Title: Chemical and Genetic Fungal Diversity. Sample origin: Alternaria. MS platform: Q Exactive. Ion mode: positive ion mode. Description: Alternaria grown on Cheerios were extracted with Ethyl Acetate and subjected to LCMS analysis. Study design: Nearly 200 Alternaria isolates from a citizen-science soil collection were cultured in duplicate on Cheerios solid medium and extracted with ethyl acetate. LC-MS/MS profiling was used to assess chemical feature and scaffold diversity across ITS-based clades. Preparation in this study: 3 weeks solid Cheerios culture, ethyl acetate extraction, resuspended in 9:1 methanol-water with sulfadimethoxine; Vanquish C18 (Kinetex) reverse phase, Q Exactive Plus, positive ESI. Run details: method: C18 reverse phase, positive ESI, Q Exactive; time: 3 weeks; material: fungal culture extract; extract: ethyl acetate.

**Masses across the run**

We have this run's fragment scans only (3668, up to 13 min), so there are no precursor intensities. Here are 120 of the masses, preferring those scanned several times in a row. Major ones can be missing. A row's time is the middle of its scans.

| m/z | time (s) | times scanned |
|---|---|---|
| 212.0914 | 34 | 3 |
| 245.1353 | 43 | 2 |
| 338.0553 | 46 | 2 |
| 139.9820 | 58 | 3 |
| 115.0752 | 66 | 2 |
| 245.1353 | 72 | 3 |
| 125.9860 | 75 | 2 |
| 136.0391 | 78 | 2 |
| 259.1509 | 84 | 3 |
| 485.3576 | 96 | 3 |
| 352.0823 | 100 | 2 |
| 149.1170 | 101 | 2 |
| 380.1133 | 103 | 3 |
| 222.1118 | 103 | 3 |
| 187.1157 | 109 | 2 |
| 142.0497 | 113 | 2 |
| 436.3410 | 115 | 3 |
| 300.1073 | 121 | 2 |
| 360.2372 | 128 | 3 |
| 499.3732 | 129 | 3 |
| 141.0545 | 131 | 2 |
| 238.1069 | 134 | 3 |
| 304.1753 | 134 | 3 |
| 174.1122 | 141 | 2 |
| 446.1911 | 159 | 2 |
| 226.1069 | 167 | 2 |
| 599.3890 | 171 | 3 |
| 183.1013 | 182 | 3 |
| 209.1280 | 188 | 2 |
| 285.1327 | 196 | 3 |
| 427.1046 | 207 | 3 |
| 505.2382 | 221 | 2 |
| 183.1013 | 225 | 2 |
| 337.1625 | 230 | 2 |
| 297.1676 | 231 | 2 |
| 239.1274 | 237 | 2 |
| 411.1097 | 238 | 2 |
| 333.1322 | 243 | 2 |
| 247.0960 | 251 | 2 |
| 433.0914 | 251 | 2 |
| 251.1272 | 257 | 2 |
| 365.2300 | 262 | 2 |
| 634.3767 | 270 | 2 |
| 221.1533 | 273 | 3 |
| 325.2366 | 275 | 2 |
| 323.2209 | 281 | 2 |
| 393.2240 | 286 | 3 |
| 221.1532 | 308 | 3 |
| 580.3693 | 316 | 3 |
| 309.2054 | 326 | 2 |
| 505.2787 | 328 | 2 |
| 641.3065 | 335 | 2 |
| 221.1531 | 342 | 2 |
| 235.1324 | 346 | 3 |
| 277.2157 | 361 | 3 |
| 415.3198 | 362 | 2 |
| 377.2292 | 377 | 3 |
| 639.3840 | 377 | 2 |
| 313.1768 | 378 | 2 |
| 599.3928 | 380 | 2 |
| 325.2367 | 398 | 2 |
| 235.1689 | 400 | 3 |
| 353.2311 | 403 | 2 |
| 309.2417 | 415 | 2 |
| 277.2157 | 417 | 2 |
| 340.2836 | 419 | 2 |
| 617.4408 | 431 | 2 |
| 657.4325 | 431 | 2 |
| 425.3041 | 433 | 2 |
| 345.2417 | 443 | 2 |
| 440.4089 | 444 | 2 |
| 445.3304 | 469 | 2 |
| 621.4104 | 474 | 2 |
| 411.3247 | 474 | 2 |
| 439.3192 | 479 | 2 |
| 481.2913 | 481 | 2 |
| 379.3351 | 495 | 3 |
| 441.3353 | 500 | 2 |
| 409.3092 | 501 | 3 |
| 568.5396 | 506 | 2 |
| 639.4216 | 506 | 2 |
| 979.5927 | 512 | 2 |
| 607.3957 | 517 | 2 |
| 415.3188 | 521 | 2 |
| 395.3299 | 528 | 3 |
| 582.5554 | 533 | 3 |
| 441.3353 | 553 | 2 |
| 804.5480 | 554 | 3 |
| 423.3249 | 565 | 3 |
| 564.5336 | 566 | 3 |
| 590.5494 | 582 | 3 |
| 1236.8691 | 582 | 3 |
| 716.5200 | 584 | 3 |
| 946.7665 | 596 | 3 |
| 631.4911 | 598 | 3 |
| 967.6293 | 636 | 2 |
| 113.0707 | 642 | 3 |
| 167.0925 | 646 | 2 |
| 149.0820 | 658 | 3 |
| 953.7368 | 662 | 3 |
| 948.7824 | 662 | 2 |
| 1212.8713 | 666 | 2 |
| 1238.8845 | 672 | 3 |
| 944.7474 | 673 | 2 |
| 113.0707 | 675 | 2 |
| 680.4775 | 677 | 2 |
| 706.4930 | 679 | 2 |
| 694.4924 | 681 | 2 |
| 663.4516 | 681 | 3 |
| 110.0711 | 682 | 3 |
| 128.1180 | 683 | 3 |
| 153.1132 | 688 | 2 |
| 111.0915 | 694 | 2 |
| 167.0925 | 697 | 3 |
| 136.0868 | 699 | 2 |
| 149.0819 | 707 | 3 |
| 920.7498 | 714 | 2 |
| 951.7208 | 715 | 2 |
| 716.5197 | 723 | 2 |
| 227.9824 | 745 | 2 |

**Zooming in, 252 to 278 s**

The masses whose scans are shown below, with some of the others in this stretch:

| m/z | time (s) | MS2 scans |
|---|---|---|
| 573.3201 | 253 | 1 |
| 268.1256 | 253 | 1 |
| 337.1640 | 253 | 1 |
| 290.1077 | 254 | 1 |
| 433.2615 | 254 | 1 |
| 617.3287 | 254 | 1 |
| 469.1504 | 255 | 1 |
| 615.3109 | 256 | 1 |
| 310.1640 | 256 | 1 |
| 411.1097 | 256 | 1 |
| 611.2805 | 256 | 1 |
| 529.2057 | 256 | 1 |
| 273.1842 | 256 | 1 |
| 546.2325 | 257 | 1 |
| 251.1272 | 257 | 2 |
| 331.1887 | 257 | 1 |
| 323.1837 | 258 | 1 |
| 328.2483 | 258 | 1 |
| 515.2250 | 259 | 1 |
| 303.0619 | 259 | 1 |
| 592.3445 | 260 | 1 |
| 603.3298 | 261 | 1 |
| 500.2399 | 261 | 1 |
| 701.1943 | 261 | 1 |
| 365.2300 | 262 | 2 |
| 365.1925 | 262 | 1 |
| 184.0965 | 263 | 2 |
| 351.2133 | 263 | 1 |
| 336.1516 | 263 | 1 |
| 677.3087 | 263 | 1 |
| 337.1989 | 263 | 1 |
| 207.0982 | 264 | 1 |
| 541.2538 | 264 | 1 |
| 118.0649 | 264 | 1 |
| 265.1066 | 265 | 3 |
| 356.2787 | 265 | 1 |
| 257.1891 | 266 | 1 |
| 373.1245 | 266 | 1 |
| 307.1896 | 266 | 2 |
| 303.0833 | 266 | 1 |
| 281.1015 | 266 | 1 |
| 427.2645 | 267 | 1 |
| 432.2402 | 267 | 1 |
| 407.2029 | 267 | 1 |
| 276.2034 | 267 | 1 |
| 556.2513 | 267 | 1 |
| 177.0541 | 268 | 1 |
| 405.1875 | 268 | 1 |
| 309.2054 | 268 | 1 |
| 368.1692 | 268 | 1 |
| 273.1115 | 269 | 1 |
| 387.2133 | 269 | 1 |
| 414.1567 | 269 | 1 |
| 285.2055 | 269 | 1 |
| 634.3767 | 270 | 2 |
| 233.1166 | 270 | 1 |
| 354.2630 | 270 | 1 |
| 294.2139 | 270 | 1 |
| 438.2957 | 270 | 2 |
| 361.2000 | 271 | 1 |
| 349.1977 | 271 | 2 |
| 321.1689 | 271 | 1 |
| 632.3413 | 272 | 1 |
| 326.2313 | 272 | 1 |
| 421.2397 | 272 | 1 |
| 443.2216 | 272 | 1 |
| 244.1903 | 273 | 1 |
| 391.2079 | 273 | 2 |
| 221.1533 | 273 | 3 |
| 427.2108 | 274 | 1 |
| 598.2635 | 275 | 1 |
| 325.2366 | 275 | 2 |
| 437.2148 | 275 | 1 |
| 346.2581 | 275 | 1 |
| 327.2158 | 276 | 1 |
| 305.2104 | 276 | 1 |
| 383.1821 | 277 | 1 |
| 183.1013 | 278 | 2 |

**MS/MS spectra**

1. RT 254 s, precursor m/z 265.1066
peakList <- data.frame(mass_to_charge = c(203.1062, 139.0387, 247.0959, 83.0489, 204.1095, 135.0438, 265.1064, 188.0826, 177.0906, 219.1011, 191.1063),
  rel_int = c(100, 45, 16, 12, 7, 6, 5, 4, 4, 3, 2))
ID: Ion formula C14H17O5+; adduct and structure open. Confidence 1.00.
Peak assignments: m/z 83.0489 C5H7O+; m/z 135.0438 C8H7O2+; m/z 139.0387 C7H7O3+; m/z 203.1062 C13H15O2+; m/z 247.0959 C14H15O4+; m/z 265.1064 precursor

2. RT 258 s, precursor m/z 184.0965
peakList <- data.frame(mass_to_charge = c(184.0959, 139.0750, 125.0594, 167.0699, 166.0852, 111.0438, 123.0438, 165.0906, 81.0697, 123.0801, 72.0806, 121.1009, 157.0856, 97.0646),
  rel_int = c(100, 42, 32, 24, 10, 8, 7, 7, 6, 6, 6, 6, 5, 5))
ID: Ion formula C9H14NO3+; adduct and structure open. Confidence 1.00.
Peak assignments: m/z 72.0806 C4H10N+; m/z 81.0697 C6H9+; m/z 97.0646 C6H9O+; m/z 111.0438 C6H7O2+; m/z 123.0438 C7H7O2+; m/z 123.0801 C8H11O+; m/z 125.0594 C7H9O2+; m/z 139.0750 C8H11O2+; m/z 157.0856 C8H13O3+; m/z 166.0852 C9H12NO2+; m/z 167.0699 C9H11O3+; m/z 184.0959 precursor

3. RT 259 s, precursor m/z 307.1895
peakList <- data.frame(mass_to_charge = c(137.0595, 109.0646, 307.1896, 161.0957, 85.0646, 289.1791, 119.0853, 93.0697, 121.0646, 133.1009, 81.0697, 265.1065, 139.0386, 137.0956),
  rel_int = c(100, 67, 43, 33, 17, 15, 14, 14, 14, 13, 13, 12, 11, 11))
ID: Ion formula C18H27O4+; adduct and structure open. Confidence 0.99.
Peak assignments: m/z 81.0697 C6H9+; m/z 85.0646 C5H9O+; m/z 93.0697 C7H9+; m/z 109.0646 C7H9O+; m/z 119.0853 C9H11+; m/z 121.0646 C8H9O+; m/z 133.1009 C10H13+; m/z 137.0595 C8H9O2+; m/z 137.0956 C9H13O+; m/z 139.0386 C7H7O3+; m/z 161.0957 C11H13O+; m/z 289.1791 C18H25O3+; m/z 307.1896 precursor

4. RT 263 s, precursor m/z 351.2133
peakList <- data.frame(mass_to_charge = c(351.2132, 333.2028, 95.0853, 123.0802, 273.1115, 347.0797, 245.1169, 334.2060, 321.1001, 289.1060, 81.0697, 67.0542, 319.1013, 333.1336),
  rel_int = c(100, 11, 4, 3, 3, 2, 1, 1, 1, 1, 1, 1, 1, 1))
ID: Best ion formula, uncertain: C18H32NaO5+. Confidence 0.64.
Peak assignments: m/z 67.0542 C5H7+; m/z 81.0697 C6H9+; m/z 95.0853 C7H11+; m/z 123.0802 C8H11O+; m/z 333.2028 C18H30NaO4+; m/z 351.2132 precursor

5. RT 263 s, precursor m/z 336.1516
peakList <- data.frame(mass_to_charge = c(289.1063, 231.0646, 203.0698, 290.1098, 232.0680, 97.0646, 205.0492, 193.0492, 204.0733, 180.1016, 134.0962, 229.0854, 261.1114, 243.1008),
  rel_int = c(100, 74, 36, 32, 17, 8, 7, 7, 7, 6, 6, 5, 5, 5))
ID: By mass alone: 134.0962 C9H12N+, 97.0646 C6H9O+.

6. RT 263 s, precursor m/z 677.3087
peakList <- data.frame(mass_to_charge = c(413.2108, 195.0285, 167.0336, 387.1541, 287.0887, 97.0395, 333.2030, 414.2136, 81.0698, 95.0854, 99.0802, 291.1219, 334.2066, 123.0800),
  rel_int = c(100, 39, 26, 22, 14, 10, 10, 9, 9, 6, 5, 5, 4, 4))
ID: By mass alone: 99.0802 C6H11O+, 97.0395 C4H5N2O+, 95.0854 C7H11+, 81.0698 C6H9+.

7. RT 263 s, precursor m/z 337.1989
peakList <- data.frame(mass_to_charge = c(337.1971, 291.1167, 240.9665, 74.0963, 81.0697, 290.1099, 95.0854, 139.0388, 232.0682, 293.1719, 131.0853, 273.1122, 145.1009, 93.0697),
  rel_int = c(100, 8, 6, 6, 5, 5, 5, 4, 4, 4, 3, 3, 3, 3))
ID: By mass alone: 145.1009 C11H13+, 139.0388 C7H7O3+, 131.0853 C10H11+, 95.0854 C7H11+, 93.0697 C7H9+, 81.0697 C6H9+, 74.0963 C4H12N+.

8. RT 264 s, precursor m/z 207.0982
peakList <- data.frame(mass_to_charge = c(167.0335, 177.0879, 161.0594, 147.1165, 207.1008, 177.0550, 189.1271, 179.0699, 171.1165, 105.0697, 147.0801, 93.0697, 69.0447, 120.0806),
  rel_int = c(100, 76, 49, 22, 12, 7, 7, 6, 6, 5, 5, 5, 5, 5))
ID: Best ion formula, uncertain: C8H11N6O+. Possibly formed in the source.

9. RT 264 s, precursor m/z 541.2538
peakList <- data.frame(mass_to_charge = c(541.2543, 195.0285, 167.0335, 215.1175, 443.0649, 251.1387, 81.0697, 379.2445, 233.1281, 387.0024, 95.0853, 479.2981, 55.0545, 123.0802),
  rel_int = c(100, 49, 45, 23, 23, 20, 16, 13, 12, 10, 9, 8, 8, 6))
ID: By mass alone: 123.0802 C8H11O+, 95.0853 C7H11+, 81.0697 C6H9+, 55.0545 C4H7+.

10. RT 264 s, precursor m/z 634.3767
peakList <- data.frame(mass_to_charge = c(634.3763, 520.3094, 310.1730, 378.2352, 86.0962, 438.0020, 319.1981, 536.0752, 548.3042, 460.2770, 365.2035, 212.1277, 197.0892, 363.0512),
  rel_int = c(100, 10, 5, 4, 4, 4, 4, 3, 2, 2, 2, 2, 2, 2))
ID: C30H53N5NaO8+; most likely C30H53N5O8 as [M+Na]+. No structure assigned. Confidence 0.95. Class: Peptidomimetics.
Peak assignments: m/z 86.0962 C5H12N+; m/z 197.0892 C7H14N2NaO3+; m/z 212.1277 C11H18NO3+; m/z 310.1730 C13H25N3NaO4+; m/z 520.3094 C24H43N5NaO6+; m/z 548.3042 C25H43N5NaO7+; m/z 634.3763 precursor

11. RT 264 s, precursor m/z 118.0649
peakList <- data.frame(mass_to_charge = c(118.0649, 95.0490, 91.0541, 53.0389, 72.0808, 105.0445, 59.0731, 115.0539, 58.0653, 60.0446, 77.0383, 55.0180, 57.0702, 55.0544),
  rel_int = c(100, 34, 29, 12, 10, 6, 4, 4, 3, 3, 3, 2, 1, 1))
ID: Ion formula C8H8N+; adduct and structure open. A better scan would help confirm this.

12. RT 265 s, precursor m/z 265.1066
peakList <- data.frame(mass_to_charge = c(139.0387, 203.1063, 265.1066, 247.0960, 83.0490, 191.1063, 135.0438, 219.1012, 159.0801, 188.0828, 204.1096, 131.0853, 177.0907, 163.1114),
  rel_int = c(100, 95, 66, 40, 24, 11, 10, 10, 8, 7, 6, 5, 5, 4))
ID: Ion formula C14H17O5+; adduct and structure open. Confidence 1.00.
Peak assignments: m/z 83.0490 C5H7O+; m/z 131.0853 C10H11+; m/z 135.0438 C8H7O2+; m/z 139.0387 C7H7O3+; m/z 159.0801 C11H11O+; m/z 177.0907 C11H13O2+; m/z 191.1063 C12H15O2+; m/z 203.1063 C13H15O2+; m/z 219.1012 C13H15O3+; m/z 247.0960 C14H15O4+; m/z 265.1066 precursor

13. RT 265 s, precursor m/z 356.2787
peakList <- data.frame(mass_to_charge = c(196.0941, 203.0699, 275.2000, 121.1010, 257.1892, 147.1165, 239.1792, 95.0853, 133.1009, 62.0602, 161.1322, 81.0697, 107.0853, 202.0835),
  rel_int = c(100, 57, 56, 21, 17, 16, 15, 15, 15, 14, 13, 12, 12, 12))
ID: Ion formula C20H38NO4+; adduct and structure open. A better scan would help confirm this. Confidence 0.97.
Peak assignments: m/z 62.0602 C2H8NO+; m/z 81.0697 C6H9+; m/z 95.0853 C7H11+; m/z 107.0853 C8H11+; m/z 133.1009 C10H13+; m/z 147.1165 C11H15+; m/z 161.1322 C12H17+; m/z 239.1792 C18H23+; m/z 257.1892 C18H25O+; m/z 275.2000 C18H27O2+

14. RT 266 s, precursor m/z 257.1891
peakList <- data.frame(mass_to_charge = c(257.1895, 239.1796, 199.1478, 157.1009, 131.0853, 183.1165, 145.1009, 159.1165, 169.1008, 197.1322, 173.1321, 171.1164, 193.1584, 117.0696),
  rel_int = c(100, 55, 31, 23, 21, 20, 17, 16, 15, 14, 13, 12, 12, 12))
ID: Ion formula C18H25O+; adduct and structure open. Confidence 1.00.
Peak assignments: m/z 117.0696 C9H9+; m/z 131.0853 C10H11+; m/z 145.1009 C11H13+; m/z 157.1009 C12H13+; m/z 159.1165 C12H15+; m/z 169.1008 C13H13+; m/z 171.1164 C13H15+; m/z 173.1321 C13H17+; m/z 183.1165 C14H15+; m/z 193.1584 C13H21O+; m/z 197.1322 C15H17+; m/z 199.1478 C15H19+; m/z 239.1796 C18H23+; m/z 257.1895 precursor

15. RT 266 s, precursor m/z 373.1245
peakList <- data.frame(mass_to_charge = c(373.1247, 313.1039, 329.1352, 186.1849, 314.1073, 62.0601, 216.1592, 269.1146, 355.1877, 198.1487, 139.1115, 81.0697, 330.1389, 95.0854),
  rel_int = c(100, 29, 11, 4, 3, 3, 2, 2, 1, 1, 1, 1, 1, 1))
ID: C18H22NaO7+; most likely C18H22O7 as [M+Na]+. No structure assigned. A better scan would help confirm this. Confidence 0.88.
Peak assignments: m/z 81.0697 C6H9+; m/z 95.0854 C7H11+; m/z 139.1115 C9H15O+; m/z 269.1146 C15H18NaO3+; m/z 313.1039 C16H18NaO5+; m/z 329.1352 C17H22NaO5+; m/z 373.1247 precursor

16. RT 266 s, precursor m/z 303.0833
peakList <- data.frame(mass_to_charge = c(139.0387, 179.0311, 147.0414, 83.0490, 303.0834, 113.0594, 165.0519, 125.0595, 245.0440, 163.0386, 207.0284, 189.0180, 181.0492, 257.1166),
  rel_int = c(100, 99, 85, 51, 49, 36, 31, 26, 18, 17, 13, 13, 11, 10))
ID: C14H16NaO6+; most likely C14H16O6 as [M+Na]+. No structure assigned. Confidence 0.95.
Peak assignments: m/z 83.0490 C5H7O+; m/z 113.0594 C6H9O2+; m/z 125.0595 C7H9O2+; m/z 139.0387 C7H7O3+; m/z 147.0414 C7H8NaO2+; m/z 163.0386 C9H7O3+; m/z 165.0519 C7H10NaO3+; m/z 179.0311 C7H8NaO4+; m/z 181.0492 C9H9O4+; m/z 207.0284 C10H7O5+; m/z 303.0834 precursor

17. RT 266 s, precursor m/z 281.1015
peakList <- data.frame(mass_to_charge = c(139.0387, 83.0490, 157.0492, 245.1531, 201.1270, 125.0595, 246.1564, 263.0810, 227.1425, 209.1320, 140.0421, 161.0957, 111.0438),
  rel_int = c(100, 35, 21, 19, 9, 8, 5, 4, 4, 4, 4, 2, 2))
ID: Elutes with scan 16, and together they fit one molecule, C14H16O6, as [M+Na]+ there and [M+H]+ here. That would make the ion C14H17O6+.
Peak assignments: m/z 83.0490 C5H7O+; m/z 125.0595 C7H9O2+; m/z 139.0387 C7H7O3+; m/z 157.0492 C7H9O4+

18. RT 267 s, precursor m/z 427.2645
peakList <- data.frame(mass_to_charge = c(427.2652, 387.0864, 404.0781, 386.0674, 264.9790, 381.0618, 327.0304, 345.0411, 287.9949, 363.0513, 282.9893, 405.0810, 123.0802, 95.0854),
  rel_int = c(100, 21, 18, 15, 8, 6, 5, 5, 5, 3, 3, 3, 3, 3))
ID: By mass alone: 123.0802 C8H11O+, 95.0854 C7H11+.

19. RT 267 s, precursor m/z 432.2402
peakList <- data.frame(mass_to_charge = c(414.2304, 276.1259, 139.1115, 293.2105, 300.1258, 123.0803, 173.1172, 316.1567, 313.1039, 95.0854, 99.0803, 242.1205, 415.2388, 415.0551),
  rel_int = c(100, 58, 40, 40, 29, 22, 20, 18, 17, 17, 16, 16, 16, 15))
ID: C21H38NO6S+; most likely C21H37NO6S as [M+H]+. No structure assigned. Confidence 0.73.
Peak assignments: m/z 95.0854 C7H11+; m/z 99.0803 C6H11O+; m/z 123.0803 C8H11O+; m/z 139.1115 C9H15O+; m/z 173.1172 C9H17O3+; m/z 242.1205 C12H20NO2S+; m/z 276.1259 C12H22NO4S+; m/z 293.2105 C18H29O3+; m/z 300.1258 C14H22NO4S+; m/z 316.1567 C15H26NO4S+; m/z 414.2304 C21H36NO5S+; m/z 415.2388 C21H37NO5S+•

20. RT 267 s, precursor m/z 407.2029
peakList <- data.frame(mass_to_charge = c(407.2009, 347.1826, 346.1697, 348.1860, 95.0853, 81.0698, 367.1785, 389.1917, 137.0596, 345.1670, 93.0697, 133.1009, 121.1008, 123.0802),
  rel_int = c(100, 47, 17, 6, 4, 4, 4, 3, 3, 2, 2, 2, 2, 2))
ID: C20H32NaO7+; most likely C20H32O7 as [M+Na]+. No structure assigned. Confidence 0.75.
Peak assignments: m/z 81.0698 C6H9+; m/z 93.0697 C7H9+; m/z 95.0853 C7H11+; m/z 123.0802 C8H11O+; m/z 133.1009 C10H13+; m/z 137.0596 C8H9O2+; m/z 345.1670 C18H26NaO5+; m/z 347.1826 C18H28NaO5+; m/z 389.1917 C20H30NaO6+; m/z 407.2009 precursor

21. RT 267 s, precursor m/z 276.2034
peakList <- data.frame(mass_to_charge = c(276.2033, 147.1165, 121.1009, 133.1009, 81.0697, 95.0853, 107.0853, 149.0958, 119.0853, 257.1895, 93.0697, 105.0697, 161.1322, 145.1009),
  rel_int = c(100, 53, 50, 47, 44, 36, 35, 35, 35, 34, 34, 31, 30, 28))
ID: Ion formula C18H27O2+; adduct and structure open. The selected precursor is its M+1 isotope peak. Confidence 0.95.

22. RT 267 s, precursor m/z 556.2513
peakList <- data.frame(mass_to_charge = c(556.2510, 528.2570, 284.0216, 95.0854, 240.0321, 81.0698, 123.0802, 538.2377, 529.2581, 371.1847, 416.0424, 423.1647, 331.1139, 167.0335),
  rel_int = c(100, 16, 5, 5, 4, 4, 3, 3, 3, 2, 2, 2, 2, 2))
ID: C29H35N5NaO5+; most likely C29H35N5O5 as [M+Na]+. No structure assigned. Confidence 0.90. Class: Carboxylic acids and derivatives. A better scan would help confirm this.
Peak assignments: m/z 81.0698 C6H9+; m/z 95.0854 C7H11+; m/z 123.0802 C8H11O+; m/z 167.0335 C8H7O4+; m/z 331.1139 C14H18N3NaO5+•; m/z 423.1647 C22H23N4O5+; m/z 528.2570 C28H35N5NaO4+; m/z 556.2510 precursor

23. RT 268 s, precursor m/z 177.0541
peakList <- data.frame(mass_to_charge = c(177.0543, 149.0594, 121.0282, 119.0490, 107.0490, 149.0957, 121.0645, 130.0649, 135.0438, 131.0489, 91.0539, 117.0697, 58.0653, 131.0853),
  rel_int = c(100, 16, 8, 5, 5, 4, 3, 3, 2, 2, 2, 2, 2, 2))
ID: Ion formula C10H9O3+; adduct and structure open. Confidence 0.99.
Peak assignments: m/z 91.0539 C7H7+; m/z 107.0490 C7H7O+; m/z 119.0490 C8H7O+; m/z 121.0282 C7H5O2+; m/z 121.0645 C8H9O+; m/z 131.0489 C9H7O+; m/z 135.0438 C8H7O2+; m/z 149.0594 C9H9O2+; m/z 177.0543 precursor

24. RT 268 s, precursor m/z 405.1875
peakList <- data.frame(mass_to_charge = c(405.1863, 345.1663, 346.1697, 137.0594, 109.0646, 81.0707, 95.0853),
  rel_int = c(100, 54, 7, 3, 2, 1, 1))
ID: C20H30NaO7+; most likely C20H30O7 as [M+Na]+. No structure assigned. Confidence 0.95.
Peak assignments: m/z 137.0594 C8H9O2+; m/z 345.1663 C18H26NaO5+; m/z 405.1863 precursor
Candidates for C20H30O7 [M+Na]+, with the chance of each: CC(=O)OCC1(C)C(OC(C)=O)CCC2(C)C(CCC(=O)O)C(=O)CCC12 5%; COC1C=C(C)CC(O)C2(O)C(CC2(C)COC(C)=O)C(COC(C)=O)=C1 4%; CC(=O)OCC12CCC(C)=CC1OC1C(O)C(OC(C)=O)C2(C)C1(C)CO 4%; not listed 87%

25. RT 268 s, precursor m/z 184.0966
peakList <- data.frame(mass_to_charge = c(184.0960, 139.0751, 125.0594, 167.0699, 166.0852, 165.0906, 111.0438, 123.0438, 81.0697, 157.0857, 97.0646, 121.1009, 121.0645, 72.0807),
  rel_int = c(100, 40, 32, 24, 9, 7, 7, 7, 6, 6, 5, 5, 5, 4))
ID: Ion formula C9H14NO3+; adduct and structure open. Confidence 1.00.
Peak assignments: m/z 72.0807 C4H10N+; m/z 81.0697 C6H9+; m/z 97.0646 C6H9O+; m/z 111.0438 C6H7O2+; m/z 121.0645 C8H9O+; m/z 123.0438 C7H7O2+; m/z 125.0594 C7H9O2+; m/z 139.0751 C8H11O2+; m/z 157.0857 C8H13O3+; m/z 166.0852 C9H12NO2+; m/z 167.0699 C9H11O3+; m/z 184.0960 precursor

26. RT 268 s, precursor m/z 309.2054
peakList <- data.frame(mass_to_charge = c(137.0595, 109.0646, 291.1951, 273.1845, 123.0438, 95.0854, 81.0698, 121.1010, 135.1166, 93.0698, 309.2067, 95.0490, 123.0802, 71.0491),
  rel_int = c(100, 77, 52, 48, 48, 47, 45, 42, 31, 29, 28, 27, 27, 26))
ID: Ion formula C18H29O4+; adduct and structure open. Confidence 0.99.
Peak assignments: m/z 71.0491 C4H7O+; m/z 81.0698 C6H9+; m/z 93.0698 C7H9+; m/z 95.0490 C6H7O+; m/z 95.0854 C7H11+; m/z 109.0646 C7H9O+; m/z 123.0438 C7H7O2+; m/z 123.0802 C8H11O+; m/z 135.1166 C10H15+; m/z 137.0595 C8H9O2+; m/z 273.1845 C18H25O2+; m/z 291.1951 C18H27O3+; m/z 309.2067 precursor

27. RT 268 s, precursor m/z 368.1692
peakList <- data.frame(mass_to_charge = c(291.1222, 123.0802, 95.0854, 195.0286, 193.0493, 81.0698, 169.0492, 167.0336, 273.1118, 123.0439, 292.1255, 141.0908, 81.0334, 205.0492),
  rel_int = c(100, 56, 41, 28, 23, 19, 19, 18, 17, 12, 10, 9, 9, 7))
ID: Appears at about the same time as scan 15, and together they fit one molecule, C18H22O7, as [M+Na]+ there and [M+NH4]+ here. That would make the ion C18H26NO7+.
Peak assignments: m/z 81.0334 C5H5O+; m/z 81.0698 C6H9+; m/z 95.0854 C7H11+; m/z 123.0439 C7H7O2+; m/z 123.0802 C8H11O+; m/z 141.0908 C8H13O2+; m/z 167.0336 C8H7O4+; m/z 169.0492 C8H9O4+; m/z 193.0493 C10H9O4+; m/z 195.0286 C9H7O5+; m/z 205.0492 C11H9O4+; m/z 273.1118 C16H17O4+; m/z 291.1222 C16H19O5+
Candidates for C18H22O7 [M+NH4]+, with the chance of each: CC(=O)OC1CCCC(C)OC(=O)Cc2cc(O)cc(O)c2C(=O)C1 (in silico) 15%; Alterchromanone A, CC(=O)OC(C)CCCC1CC(=O)c2c(CC(=O)O)cc(O)cc2O1 6%; not listed 79%

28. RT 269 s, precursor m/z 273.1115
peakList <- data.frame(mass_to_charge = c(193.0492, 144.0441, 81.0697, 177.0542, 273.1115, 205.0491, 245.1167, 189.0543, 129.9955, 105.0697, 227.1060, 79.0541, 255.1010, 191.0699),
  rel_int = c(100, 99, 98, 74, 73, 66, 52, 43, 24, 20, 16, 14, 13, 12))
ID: Ion formula C16H17O4+; adduct and structure open. Confidence 1.00.
Peak assignments: m/z 79.0541 C6H7+; m/z 81.0697 C6H9+; m/z 105.0697 C8H9+; m/z 177.0542 C10H9O3+; m/z 189.0543 C11H9O3+; m/z 191.0699 C11H11O3+; m/z 193.0492 C10H9O4+; m/z 205.0491 C11H9O4+; m/z 227.1060 C15H15O2+; m/z 245.1167 C15H17O3+; m/z 255.1010 C16H15O3+; m/z 273.1115 precursor

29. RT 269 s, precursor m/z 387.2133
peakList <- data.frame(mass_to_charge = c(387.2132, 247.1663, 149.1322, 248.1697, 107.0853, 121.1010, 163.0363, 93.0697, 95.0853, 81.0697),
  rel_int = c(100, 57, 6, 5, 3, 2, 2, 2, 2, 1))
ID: C21H32NaO5+; most likely C21H32O5 as [M+Na]+. No structure assigned. Confidence 0.95.
Peak assignments: m/z 107.0853 C8H11+; m/z 149.1322 C11H17+; m/z 247.1663 C14H24NaO2+; m/z 387.2132 precursor
Candidates for C21H32O5 [M+Na]+, with the chance of each: Talarolutin B, CC1CC(=O)C2=C(O1)OC1(C)CCC3C(C)(C)C(O)CC(O)C3(C)C1C2 21%; Tricycloalternarene 6a, CC(CCC(O)C(C)(C)O)C1=CCC2(C)OC3=C(CC12)C(=O)CCC3O 11%; Tricycloalternarene E, CC(CO)CCCC(C)C1=CCC2(C)OC3=C(CC12O)C(=O)C(O)CC3 11%; Tricycloalternarene 6b, CC(CCC(O)C(C)(C)O)C1=CCC2(C)OC3=C(CC12)C(=O)C(O)CC3 8%; not listed 49%

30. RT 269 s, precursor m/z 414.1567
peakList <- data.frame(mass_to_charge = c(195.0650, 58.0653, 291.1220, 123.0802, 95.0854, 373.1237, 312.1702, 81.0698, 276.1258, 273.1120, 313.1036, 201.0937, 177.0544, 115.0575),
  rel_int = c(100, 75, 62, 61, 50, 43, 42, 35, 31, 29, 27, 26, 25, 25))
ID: By mass alone: 123.0802 C8H11O+, 95.0854 C7H11+, 81.0698 C6H9+, 58.0653 C3H8N+. Candidate ion formulas, none certain: C19H28NO7S+ 0.16.

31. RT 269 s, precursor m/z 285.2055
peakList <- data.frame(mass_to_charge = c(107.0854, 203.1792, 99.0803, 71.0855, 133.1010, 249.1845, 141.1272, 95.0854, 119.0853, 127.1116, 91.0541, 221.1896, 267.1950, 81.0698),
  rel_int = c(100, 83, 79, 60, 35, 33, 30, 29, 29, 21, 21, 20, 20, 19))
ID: C16H29O4+; most likely C16H28O4 as [M+H]+. No structure assigned. Confidence 0.81.
Peak assignments: m/z 71.0855 C5H11+; m/z 81.0698 C6H9+; m/z 91.0541 C7H7+; m/z 95.0854 C7H11+; m/z 99.0803 C6H11O+; m/z 107.0854 C8H11+; m/z 119.0853 C9H11+; m/z 127.1116 C8H15O+; m/z 133.1010 C10H13+; m/z 141.1272 C9H17O+; m/z 203.1792 C15H23+; m/z 221.1896 C15H25O+; m/z 249.1845 C16H25O2+; m/z 267.1950 C16H27O3+

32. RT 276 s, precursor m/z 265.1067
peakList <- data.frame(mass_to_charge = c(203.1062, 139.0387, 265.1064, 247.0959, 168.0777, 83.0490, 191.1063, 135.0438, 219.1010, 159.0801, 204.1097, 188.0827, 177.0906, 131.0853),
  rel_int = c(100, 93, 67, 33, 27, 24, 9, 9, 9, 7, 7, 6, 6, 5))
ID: Ion formula C14H17O5+; adduct and structure open. Confidence 1.00.
Peak assignments: m/z 83.0490 C5H7O+; m/z 131.0853 C10H11+; m/z 135.0438 C8H7O2+; m/z 139.0387 C7H7O3+; m/z 159.0801 C11H11O+; m/z 168.0777 C9H12O3+•; m/z 177.0906 C11H13O2+; m/z 191.1063 C12H15O2+; m/z 203.1062 C13H15O2+; m/z 219.1010 C13H15O3+; m/z 247.0959 C14H15O4+; m/z 265.1064 precursor

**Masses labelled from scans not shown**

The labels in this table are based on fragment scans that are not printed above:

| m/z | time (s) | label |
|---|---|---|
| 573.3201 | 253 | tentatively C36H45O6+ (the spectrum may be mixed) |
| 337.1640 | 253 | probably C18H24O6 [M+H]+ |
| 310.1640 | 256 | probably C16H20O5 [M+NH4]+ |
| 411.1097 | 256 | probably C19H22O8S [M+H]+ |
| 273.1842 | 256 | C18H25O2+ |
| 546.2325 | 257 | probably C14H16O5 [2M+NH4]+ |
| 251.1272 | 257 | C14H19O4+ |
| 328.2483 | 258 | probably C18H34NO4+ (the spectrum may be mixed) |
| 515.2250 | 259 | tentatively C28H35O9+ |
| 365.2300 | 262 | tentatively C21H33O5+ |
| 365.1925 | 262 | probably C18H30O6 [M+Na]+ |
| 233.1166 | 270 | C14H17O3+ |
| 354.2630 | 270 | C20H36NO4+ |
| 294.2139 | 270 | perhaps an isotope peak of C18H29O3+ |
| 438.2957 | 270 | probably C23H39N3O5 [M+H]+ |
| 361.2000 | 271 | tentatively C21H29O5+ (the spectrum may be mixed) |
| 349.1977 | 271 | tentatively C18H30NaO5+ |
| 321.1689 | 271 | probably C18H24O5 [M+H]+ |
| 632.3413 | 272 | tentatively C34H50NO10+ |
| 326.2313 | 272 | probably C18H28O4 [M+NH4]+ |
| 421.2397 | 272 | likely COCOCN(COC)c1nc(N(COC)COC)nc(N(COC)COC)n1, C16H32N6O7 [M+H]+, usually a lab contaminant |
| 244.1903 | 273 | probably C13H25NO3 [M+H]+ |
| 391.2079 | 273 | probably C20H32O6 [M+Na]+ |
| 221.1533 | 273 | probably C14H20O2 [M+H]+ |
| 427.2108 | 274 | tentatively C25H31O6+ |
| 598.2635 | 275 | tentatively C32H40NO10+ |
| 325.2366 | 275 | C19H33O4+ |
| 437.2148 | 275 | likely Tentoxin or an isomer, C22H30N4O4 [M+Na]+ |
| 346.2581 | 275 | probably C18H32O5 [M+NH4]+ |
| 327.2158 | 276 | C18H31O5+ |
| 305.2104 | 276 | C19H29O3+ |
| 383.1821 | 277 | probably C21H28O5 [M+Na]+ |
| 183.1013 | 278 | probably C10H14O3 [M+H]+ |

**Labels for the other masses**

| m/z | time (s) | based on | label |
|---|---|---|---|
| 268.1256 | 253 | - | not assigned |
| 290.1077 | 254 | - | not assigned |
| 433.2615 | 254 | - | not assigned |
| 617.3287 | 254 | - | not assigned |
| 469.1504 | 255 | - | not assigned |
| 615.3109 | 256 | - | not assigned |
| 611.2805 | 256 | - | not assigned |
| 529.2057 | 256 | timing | probably [2M+H]+ of the molecule that gives 546.2325 (C14H16O5) |
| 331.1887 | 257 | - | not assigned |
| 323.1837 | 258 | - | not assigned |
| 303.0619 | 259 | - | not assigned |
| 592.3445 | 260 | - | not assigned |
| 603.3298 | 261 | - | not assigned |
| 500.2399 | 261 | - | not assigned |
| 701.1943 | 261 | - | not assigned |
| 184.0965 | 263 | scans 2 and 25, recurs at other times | C9H14NO3+ (perhaps background, or a peak's tail) |
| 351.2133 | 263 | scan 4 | tentatively C18H32NaO5+ |
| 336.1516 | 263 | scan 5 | not assigned |
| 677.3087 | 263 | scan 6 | not assigned |
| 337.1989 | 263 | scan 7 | not assigned |
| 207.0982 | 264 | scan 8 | tentatively C8H11N6O+ |
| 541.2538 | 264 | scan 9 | not assigned |
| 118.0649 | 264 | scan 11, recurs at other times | probably C8H8N+ (perhaps background, or a peak's tail) |
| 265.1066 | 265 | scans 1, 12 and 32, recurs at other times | C14H17O5+ (perhaps background, or a peak's tail) |
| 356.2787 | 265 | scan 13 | probably C20H38NO4+ |
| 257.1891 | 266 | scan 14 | C18H25O+ |
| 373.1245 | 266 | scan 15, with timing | probably [M+Na]+ of the molecule that gives 368.1692 (C18H22O7) |
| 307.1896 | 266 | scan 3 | C18H27O4+ |
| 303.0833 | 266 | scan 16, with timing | probably [M+Na]+ of the molecule that gives 281.1015 (C14H16O6) |
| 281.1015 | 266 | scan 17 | probably C14H16O6 [M+H]+ |
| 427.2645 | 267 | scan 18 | not assigned |
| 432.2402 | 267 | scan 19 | probably C21H37NO6S [M+H]+ |
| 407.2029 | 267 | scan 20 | probably C20H32O7 [M+Na]+ |
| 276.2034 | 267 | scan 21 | perhaps an isotope peak of C18H27O2+ |
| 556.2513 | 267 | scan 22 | probably C29H35N5O5 [M+Na]+ |
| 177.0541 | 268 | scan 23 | C10H9O3+ |
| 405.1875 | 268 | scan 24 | probably C20H30O7 [M+Na]+ |
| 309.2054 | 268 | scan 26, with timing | probably [M+H]+ of the molecule that gives 326.2313 (C18H28O4) |
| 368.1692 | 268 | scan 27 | probably C18H22O7 [M+NH4]+ |
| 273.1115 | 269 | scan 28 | C16H17O4+ |
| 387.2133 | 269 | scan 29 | probably C21H32O5 [M+Na]+ |
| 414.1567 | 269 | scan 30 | not assigned |
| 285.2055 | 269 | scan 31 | probably C16H28O4 [M+H]+ |
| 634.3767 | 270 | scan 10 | probably C30H53N5O8 [M+Na]+ |
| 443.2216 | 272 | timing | probably [M+Na]+ of the molecule that gives 421.2397 (likely COCOCN(COC)c1nc(N(COC)COC)nc(N(COC)COC)n1), usually a lab contaminant |

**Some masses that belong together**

- At 257 s, 2 masses probably come from one molecule, C14H16O5: 546.2325 [2M+NH4]+ and 529.2057 [2M+H]+.
- At 266 s, 2 masses probably come from one molecule, C14H16O6: 281.1015 [M+H]+ and 303.0833 [M+Na]+.
- At 268 s, 2 masses probably come from one molecule, C18H22O7: 368.1692 [M+NH4]+ and 373.1245 [M+Na]+.
- At 272 s, 2 masses probably come from one molecule, C18H28O4: 326.2313 [M+NH4]+ and 309.2054 [M+H]+.
- At 272 s, 2 masses probably come from one molecule, likely COCOCN(COC)c1nc(N(COC)COC)nc(N(COC)COC)n1 (C16H32N6O7), usually a lab contaminant: 421.2397 [M+H]+ and 443.2216 [M+Na]+.